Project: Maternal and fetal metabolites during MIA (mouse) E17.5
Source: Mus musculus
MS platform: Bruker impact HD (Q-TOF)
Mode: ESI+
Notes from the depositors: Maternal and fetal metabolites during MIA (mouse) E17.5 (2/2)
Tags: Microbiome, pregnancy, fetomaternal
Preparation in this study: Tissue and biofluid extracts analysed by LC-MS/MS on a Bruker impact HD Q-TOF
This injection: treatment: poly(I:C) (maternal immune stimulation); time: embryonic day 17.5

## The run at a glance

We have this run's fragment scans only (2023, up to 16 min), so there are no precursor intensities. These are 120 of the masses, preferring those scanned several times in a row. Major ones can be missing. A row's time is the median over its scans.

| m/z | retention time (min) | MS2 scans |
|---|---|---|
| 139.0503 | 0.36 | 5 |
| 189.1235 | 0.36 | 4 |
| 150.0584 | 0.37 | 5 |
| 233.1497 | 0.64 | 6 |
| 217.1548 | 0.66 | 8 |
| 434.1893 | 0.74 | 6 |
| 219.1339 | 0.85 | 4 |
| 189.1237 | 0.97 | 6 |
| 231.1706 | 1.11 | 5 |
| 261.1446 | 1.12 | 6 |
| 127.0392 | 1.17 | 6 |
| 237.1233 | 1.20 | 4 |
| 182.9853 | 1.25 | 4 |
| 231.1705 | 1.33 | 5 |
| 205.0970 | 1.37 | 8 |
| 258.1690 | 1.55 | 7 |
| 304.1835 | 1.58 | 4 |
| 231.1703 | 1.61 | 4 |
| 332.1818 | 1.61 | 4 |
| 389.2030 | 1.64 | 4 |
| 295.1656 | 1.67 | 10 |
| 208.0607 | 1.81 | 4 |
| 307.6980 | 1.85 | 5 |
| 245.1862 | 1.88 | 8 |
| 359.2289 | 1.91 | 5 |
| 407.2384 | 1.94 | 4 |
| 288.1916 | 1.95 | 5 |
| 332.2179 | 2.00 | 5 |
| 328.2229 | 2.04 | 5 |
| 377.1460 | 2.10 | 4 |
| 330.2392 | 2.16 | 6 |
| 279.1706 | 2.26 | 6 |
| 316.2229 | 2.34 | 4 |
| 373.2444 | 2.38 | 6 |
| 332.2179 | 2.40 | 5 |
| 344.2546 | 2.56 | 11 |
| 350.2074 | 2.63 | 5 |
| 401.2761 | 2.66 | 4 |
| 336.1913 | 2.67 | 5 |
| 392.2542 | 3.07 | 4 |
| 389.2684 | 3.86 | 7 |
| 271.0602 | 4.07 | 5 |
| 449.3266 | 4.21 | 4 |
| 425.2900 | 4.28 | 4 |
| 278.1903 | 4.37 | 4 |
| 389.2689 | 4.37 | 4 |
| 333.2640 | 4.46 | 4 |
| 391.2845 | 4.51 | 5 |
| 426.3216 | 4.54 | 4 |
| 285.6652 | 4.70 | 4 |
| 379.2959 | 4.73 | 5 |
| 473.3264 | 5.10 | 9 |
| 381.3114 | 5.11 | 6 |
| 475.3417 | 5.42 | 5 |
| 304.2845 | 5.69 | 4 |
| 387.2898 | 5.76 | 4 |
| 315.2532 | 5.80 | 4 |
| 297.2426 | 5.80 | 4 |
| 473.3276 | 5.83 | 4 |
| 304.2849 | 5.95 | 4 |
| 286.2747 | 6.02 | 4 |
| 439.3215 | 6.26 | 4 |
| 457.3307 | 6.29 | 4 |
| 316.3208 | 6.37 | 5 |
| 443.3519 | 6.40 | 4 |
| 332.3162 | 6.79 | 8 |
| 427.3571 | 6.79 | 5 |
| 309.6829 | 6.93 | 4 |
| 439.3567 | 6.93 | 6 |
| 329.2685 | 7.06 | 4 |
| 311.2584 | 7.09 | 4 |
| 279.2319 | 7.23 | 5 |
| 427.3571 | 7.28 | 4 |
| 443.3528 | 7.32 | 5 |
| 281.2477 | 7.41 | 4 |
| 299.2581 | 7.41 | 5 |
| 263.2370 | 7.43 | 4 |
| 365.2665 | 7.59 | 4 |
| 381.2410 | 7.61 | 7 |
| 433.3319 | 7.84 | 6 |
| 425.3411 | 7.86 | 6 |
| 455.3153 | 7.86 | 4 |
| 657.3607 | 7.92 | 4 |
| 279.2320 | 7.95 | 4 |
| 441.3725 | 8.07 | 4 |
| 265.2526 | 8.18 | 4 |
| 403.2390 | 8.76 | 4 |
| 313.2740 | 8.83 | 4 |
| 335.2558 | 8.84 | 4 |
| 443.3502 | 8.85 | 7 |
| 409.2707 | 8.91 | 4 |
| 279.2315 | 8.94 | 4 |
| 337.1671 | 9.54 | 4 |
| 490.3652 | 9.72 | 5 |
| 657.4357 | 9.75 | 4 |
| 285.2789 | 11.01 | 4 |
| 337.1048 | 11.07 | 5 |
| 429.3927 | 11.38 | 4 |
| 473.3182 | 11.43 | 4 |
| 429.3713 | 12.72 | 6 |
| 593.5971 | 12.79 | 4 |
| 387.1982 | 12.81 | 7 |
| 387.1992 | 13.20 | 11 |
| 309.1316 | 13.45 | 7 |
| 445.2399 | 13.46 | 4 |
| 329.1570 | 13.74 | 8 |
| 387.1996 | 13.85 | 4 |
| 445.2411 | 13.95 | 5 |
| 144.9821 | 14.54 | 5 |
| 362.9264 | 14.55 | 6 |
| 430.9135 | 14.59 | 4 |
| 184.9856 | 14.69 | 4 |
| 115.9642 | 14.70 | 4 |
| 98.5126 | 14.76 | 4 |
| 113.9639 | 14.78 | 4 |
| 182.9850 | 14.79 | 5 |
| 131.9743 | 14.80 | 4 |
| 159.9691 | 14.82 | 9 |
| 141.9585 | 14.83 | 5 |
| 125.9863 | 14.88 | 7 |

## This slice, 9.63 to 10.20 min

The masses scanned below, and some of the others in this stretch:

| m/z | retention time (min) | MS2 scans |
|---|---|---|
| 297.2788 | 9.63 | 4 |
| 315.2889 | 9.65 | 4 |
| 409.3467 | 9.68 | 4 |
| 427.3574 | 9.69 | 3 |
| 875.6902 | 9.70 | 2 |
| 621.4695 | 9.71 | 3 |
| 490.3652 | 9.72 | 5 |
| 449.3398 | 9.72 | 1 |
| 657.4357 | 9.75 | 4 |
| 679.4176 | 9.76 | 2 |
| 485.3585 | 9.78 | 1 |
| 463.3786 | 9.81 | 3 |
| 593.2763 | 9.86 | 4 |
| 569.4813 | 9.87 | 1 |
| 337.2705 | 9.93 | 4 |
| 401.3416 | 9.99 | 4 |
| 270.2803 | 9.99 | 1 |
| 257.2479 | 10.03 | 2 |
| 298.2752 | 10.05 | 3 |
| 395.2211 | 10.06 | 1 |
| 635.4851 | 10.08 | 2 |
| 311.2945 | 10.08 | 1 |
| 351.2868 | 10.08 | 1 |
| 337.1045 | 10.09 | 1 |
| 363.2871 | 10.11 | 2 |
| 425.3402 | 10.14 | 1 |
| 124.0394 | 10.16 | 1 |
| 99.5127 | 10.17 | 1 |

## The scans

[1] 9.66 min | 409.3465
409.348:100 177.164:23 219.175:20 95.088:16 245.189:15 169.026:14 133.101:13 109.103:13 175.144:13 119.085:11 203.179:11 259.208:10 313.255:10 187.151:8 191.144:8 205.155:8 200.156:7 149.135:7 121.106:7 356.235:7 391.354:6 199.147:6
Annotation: Ion formula probably C29H45O+.

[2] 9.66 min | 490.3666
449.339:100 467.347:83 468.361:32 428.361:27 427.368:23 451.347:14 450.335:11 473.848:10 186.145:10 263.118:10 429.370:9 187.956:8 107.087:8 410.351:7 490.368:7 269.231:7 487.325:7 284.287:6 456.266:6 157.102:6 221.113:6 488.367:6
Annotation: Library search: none. No formula scored well. Low-mass fragments fit 157.102 C12H13+, 107.087 C8H11+.

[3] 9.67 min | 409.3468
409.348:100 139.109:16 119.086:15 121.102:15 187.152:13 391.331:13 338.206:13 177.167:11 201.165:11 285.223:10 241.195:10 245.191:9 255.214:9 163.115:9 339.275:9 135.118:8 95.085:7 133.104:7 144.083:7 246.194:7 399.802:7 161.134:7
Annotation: Ion formula probably C29H45O+.

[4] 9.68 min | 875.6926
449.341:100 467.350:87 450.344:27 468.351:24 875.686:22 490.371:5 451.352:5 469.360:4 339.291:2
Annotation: Ion formula probably C58H92NaO4+. Another ion of the same compound would help confirm this. Estimated probability 0.84.
Peak assignments:
- 451.352 C29H48NaO2+
- 875.686 C58H92NaO4+ precursor

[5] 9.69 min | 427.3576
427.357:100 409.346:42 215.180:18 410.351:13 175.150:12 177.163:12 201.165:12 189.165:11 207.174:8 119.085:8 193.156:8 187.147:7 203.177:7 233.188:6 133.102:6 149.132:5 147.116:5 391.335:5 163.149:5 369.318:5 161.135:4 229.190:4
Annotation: C29H47O2+; most likely C29H46O2 as [M+H]+. No structure assigned. Estimated probability 0.79.
Peak assignments:
- 119.085 C9H11+
- 133.102 C10H13+
- 147.116 C11H15+
- 149.132 C11H17+
- 163.149 C12H19+
- 177.163 C13H21+
- 187.147 C14H19+
- 189.165 C14H21+
- 201.165 C15H21+
- 207.174 C14H23O+
- 215.180 C16H23+
- 369.318 C26H41O+ loss of C3H6O
- 391.335 C29H43+ loss of 2 H2O
- 409.346 C29H45O+ loss of H2O
- 427.357 C29H47O2+ precursor

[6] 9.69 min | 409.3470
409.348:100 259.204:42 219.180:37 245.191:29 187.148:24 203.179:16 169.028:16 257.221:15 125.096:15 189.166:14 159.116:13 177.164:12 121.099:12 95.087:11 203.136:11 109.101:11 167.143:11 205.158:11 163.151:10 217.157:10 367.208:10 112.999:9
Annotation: Ion formula probably C29H45O+.

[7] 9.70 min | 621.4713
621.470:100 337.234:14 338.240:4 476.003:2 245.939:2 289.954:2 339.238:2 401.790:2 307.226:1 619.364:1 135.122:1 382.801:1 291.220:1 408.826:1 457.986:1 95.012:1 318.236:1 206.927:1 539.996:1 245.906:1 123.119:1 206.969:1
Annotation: Ion formula probably C35H66NaO7+. Estimated probability 0.61.
Peak assignments:
- 337.234 C18H34NaO4+
- 621.470 C35H66NaO7+ precursor

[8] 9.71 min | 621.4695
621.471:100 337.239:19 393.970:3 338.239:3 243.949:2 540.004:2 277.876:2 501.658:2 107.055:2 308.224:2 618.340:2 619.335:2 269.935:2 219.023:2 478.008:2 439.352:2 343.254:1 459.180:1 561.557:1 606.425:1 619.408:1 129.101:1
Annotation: Ion formula probably C35H66NaO7+.

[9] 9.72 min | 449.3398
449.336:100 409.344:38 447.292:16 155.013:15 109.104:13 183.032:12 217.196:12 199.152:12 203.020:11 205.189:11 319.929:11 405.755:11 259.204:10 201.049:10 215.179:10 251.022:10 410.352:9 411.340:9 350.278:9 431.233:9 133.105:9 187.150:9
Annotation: Appears at about the same time as scan 5, and the two masses fit one molecule, C29H46O2, as [M+H]+ there and [M+Na]+ here. The ion is then C29H46NaO2+.

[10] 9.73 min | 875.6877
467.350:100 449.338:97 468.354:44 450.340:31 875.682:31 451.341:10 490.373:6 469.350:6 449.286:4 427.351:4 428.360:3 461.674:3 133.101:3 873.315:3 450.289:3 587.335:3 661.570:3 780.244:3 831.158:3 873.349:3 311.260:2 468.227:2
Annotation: Comes out with scan 5, and together they fit one molecule, C29H46O2, as [M+H]+ there and [2M+Na]+ here. So this ion is probably C58H92NaO4+.
Peak assignments:
- 449.286 C33H37O+
- 449.338 C29H46NaO2+
- 469.350 C34H45O+
- 875.682 C58H92NaO4+ precursor

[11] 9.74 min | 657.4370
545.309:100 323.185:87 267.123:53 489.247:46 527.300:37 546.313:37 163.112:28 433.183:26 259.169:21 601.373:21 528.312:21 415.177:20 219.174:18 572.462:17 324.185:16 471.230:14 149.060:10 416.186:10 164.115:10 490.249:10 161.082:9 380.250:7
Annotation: Tentatively CC(C)(C)c1cc(CCC(=O)OCC(CO)(CO)COC(=O)CCc2cc(C(C)(C)C)c(O)c(C(C)(C)C)c2)cc(C(C)(C)C)c1O or a related isomer (C39H60O8, [M+H]+). Estimated probability 0.52. Class: Benzene and substituted derivatives.
Candidates for C39H60O8 [M+H]+, with the chance of each:
- CC(C)(C)c1cc(CCC(=O)OCC(CO)(CO)COC(=O)CCc2cc(C(C)(C)C)c(O)c(C(C)(C)C)c2)cc(C(C)(C)C)c1O, p=35%
- CC(C)(C)c1cc(CCC(=O)OCC(C)(COC(=O)CCc2cc(C(C)(C)C)c(O)c(C(C)(C)C)c2)C(O)O)cc(C(C)(C)C)c1O, p=4%
- something else, p=61%
Peak assignments:
- 149.060 C9H9O2+
- 161.082 C7H13O4+
- 163.112 C11H15O+
- 219.174 C15H23O+
- 259.169 C17H23O2+
- 267.123 C14H19O5+
- 323.185 C18H27O5+
- 415.177 C23H27O7+
- 433.183 C23H29O8+
- 489.247 C27H37O8+
- 527.300 C31H43O7+
- 545.309 C31H45O8+
- 601.373 C35H53O8+ loss of C4H8

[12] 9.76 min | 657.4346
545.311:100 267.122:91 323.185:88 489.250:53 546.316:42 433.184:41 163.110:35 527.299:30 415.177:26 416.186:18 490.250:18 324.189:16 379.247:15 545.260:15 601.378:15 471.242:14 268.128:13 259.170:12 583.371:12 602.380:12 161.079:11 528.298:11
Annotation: Tentatively CC(C)(C)c1cc(CCC(=O)OCC(CO)(CO)COC(=O)CCc2cc(C(C)(C)C)c(O)c(C(C)(C)C)c2)cc(C(C)(C)C)c1O or a related isomer (C39H60O8, [M+H]+). Estimated probability 0.52. Class: Benzene and substituted derivatives.
Candidates for C39H60O8 [M+H]+, with the chance of each:
- CC(C)(C)c1cc(CCC(=O)OCC(CO)(CO)COC(=O)CCc2cc(C(C)(C)C)c(O)c(C(C)(C)C)c2)cc(C(C)(C)C)c1O, p=34%
- CC(C)(C)c1cc(CCC(=O)OCC(C)(COC(=O)CCc2cc(C(C)(C)C)c(O)c(C(C)(C)C)c2)C(O)O)cc(C(C)(C)C)c1O, p=4%
- something else, p=62%
Peak assignments:
- 259.170 C17H23O2+
- 267.122 C14H19O5+
- 323.185 C18H27O5+
- 379.247 C22H35O5+
- 415.177 C23H27O7+
- 433.184 C23H29O8+
- 471.242 C27H35O7+
- 489.250 C27H37O8+
- 527.299 C31H43O7+
- 545.311 C31H45O8+
- 601.378 C35H53O8+ loss of C4H8

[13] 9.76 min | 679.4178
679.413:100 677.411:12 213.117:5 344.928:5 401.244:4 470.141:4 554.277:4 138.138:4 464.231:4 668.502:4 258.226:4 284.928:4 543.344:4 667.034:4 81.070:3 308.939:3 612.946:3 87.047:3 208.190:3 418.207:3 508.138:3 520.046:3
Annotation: Appears at about the same time as scan 11, and the two masses fit one molecule, C39H60O8, as [M+H]+ there and [M+Na]+ here. So this ion is probably C39H60NaO8+.

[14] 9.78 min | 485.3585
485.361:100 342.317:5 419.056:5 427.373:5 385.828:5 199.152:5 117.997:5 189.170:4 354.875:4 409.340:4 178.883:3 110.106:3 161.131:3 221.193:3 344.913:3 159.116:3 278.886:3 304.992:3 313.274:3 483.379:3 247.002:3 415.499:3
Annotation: Ion formula probably C31H49O4+. A better scan would help confirm this.

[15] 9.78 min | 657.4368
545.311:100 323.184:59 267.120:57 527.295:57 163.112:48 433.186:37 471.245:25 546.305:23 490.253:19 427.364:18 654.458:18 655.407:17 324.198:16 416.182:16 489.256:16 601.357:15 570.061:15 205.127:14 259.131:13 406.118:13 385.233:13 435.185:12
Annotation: Composition C39H61O8+; not identified further. A better scan would help confirm this.

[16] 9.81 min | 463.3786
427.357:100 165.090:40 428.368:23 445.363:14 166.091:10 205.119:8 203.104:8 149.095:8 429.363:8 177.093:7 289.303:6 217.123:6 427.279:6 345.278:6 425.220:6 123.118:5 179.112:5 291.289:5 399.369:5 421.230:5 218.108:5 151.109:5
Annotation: Ion formula probably C29H51O4+. Another ion of the same compound would help confirm this. Estimated probability 0.84.
Peak assignments:
- 217.123 C14H17O2+
- 345.278 C23H37O2+
- 427.357 C29H47O2+ loss of 2 H2O

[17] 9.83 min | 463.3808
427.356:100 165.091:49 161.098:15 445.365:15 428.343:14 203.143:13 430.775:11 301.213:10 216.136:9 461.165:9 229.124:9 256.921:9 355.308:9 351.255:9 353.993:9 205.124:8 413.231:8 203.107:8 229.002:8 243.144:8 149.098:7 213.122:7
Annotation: Ion formula probably C29H51O4+. Estimated probability 0.60.
Candidates for C29H50O4 [M+H]+, with the chance of each:
- Alpha-Tocospiro A, CC(=O)C1(O)C(C)=C(C)C(=O)C12CCC(C)(CCCC(C)CCCC(C)CCCC(C)C)O2, p=14%
- CC(C)C(C)C(C)CC(C)(O)C1=CCC2C3CC(O)C4(O)CC(O)CCC4(C)C3CCC12C, p=5%
- CC1=C(C)C(=O)C2(CCC(C)(CCCC(C)CCCC(C)CCCC(C)C)O2)C(C)(O)C1=O, p=3%
- something else, p=78%
Peak assignments:
- 165.091 C10H13O2+
- 203.107 C13H15O2+
- 203.143 C14H19O+
- 205.124 C13H17O2+
- 229.124 C15H17O2+
- 351.255 C21H35O4+
- 427.356 C29H47O2+ loss of 2 H2O
- 445.365 C29H49O3+ loss of H2O

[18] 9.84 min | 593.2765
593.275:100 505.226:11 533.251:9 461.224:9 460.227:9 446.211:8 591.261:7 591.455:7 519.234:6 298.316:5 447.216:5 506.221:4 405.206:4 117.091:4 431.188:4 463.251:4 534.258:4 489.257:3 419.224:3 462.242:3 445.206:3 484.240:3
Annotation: Ion formula probably C35H37N4O5+. Estimated probability 0.60.
Peak assignments:
- 117.091 C6H13O2+
- 445.206 C29H25N4O+
- 461.224 C31H29N2O2+
- 484.240 C33H30N3O+
- 489.257 C33H33N2O2+
- 505.226 C31H29N4O3+ loss of C4H8O2
- 533.251 C33H33N4O3+ loss of C2H4O2
- 593.275 C35H37N4O5+ precursor

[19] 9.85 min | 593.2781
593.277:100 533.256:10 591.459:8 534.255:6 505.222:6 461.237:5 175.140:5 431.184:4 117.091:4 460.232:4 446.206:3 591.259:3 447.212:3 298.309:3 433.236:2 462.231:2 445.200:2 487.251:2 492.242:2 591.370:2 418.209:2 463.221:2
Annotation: Ion formula probably C35H37N4O5+. A better scan would help confirm this. Estimated probability 0.77.
Peak assignments:
- 117.091 C6H13O2+
- 418.209 C25H28N3O3+
- 446.206 C26H28N3O4+
- 461.237 C30H29N4O+
- 505.222 C31H29N4O3+ loss of C4H8O2
- 533.256 C33H33N4O3+ loss of C2H4O2
- 593.277 C35H37N4O5+ precursor

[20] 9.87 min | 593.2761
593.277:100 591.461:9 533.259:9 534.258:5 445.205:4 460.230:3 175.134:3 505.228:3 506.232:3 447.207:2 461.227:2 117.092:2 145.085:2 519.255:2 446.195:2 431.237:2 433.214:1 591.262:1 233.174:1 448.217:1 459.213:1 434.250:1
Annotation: Ion formula probably C35H37N4O5+. A better scan would help confirm this. Estimated probability 0.82.
Peak assignments:
- 117.092 C6H13O2+
- 175.134 C9H19O3+
- 434.250 C31H32NO+
- 446.195 C27H28NO5+
- 460.230 C32H30NO2+
- 461.227 C31H29N2O2+
- 505.228 C31H29N4O3+ loss of C4H8O2
- 506.232 C33H32NO4+ loss of C2H5N3O
- 533.259 C33H33N4O3+ loss of C2H4O2
- 593.277 C35H37N4O5+ precursor

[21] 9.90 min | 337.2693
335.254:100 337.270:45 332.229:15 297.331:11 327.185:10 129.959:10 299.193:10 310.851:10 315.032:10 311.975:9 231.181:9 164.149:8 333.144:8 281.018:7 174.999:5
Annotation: Ion formula probably C19H38NaO3+. Another ion of the same compound would help confirm this.

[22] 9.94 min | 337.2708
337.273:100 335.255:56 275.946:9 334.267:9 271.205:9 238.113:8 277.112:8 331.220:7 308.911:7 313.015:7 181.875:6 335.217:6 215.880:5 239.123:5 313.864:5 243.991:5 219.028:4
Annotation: Ion formula probably C21H37O3+. A better scan would help confirm this.

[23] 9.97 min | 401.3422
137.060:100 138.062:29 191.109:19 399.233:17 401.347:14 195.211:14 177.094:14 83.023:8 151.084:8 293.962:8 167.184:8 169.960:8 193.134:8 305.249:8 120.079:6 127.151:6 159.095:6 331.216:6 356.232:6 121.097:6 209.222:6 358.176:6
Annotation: Ion formula probably C27H45O2+. Estimated probability 0.87.
Candidates for C27H44O2 [M+H]+, with the chance of each:
- 2,8-dimethyl-2-(4,8,12-trimethyltridecyl)chromen-6-ol, Cc1cc(O)cc2c1OC(C)(CCCC(C)CCCC(C)CCCC(C)C)C=C2, p=14%
- CC(=CCCC(C)CCCC1(C)CCc2cc(O)cc(C)c2O1)CCCC(C)C, p=7%
- CC(=CCCC1(C)CCc2cc(O)cc(C)c2O1)CCCC(C)CCCC(C)C, p=7%
- CC(C)=CCCC(C)CCCC(C)CCCC1(C)CCc2cc(O)cc(C)c2O1, p=6%
- something else, p=66%
Peak assignments:
- 137.060 C8H9O2+
- 195.211 C14H27+
- 305.249 C20H33O2+ loss of C7H12

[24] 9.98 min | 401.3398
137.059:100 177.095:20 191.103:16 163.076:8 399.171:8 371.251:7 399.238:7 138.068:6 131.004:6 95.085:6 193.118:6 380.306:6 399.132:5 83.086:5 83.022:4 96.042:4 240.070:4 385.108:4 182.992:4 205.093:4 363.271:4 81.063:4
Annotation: Ion formula probably C27H45O2+. Estimated probability 0.58.
Candidates for C27H44O2 [M+H]+, with the chance of each:
- 2,8-dimethyl-2-(4,8,12-trimethyltridecyl)chromen-6-ol, Cc1cc(O)cc2c1OC(C)(CCCC(C)CCCC(C)CCCC(C)C)C=C2, p=7%
- CC(=CCCC1(C)CCc2cc(O)cc(C)c2O1)CCCC(C)CCCC(C)C, p=4%
- something else, p=89%
Peak assignments:
- 83.086 C6H11+
- 95.085 C7H11+
- 137.059 C8H9O2+
- 163.076 C10H11O2+

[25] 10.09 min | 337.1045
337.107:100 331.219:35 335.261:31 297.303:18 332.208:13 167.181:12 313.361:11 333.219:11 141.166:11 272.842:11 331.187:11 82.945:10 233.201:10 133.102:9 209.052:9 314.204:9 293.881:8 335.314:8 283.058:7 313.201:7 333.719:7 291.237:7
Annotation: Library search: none. No formula scored well. Low-mass fragments fit 133.102 C10H13+.

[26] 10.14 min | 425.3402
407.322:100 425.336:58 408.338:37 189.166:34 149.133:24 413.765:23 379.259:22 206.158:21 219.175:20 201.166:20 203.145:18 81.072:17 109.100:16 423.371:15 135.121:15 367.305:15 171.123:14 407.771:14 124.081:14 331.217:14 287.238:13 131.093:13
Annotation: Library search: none. No formula scored well. Low-mass fragments fit 149.133 C11H17+.

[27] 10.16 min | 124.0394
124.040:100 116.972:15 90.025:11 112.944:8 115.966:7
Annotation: Ion formula probably C6H6NO2+.

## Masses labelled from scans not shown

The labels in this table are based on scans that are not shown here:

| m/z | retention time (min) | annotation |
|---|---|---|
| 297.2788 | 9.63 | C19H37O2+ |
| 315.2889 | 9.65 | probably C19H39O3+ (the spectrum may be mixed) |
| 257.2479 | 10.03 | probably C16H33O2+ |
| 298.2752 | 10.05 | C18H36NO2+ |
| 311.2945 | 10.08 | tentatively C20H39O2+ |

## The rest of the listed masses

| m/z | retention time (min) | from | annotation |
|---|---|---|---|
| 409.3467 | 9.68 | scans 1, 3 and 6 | tentatively C29H45O+ |
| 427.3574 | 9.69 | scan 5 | probably C29H46O2 [M+H]+ |
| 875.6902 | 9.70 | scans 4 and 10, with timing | probably [2M+Na]+ of the molecule that gives 427.3574 (C29H46O2) |
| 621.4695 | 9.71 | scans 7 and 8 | tentatively C35H66NaO7+ |
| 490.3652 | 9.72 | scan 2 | not assigned |
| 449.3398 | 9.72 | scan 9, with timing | probably [M+Na]+ of the molecule that gives 427.3574 (C29H46O2) |
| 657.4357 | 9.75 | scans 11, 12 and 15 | tentatively CC(C)(C)c1cc(CCC(=O)OCC(CO)(CO)COC(=O)CCc2cc(C(C)(C)C)c(O)c(C(C)(C)C)c2)cc(C(C)(C)C)c1O or an isomer, C39H60O8 [M+H]+, usually a lab contaminant |
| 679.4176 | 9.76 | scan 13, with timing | probably [M+Na]+ of the molecule that gives 657.4357 (C39H60O8), usually a lab contaminant |
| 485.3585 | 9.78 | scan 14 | tentatively C31H49O4+ |
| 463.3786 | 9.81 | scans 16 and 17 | tentatively C29H51O4+ |
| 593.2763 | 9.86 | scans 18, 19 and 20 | tentatively C35H37N4O5+ |
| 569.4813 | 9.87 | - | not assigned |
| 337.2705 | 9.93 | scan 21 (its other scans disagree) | tentatively C19H38NaO3+ |
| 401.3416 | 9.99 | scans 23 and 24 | tentatively C27H45O2+ |
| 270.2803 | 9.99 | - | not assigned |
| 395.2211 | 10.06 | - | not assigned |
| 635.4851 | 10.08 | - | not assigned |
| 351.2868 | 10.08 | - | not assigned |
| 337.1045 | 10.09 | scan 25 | not assigned |
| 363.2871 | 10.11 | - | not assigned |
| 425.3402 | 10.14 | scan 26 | not assigned |
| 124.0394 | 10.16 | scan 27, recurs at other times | tentatively C6H6NO2+ (perhaps background, or a peak's tail) |
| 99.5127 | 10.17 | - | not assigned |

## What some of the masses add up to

- At 9.69 min, 3 masses probably come from one molecule, C29H46O2: 427.3574 [M+H]+, 449.3398 [M+Na]+ and 875.6902 [2M+Na]+.
- At 9.75 min, 2 masses probably come from one molecule, tentatively CC(C)(C)c1cc(CCC(=O)OCC(CO)(CO)COC(=O)CCc2cc(C(C)(C)C)c(O)c(C(C)(C)C)c2)cc(C(C)(C)C)c1O or an isomer (C39H60O8), usually a lab contaminant: 657.4357 [M+H]+ and 679.4176 [M+Na]+.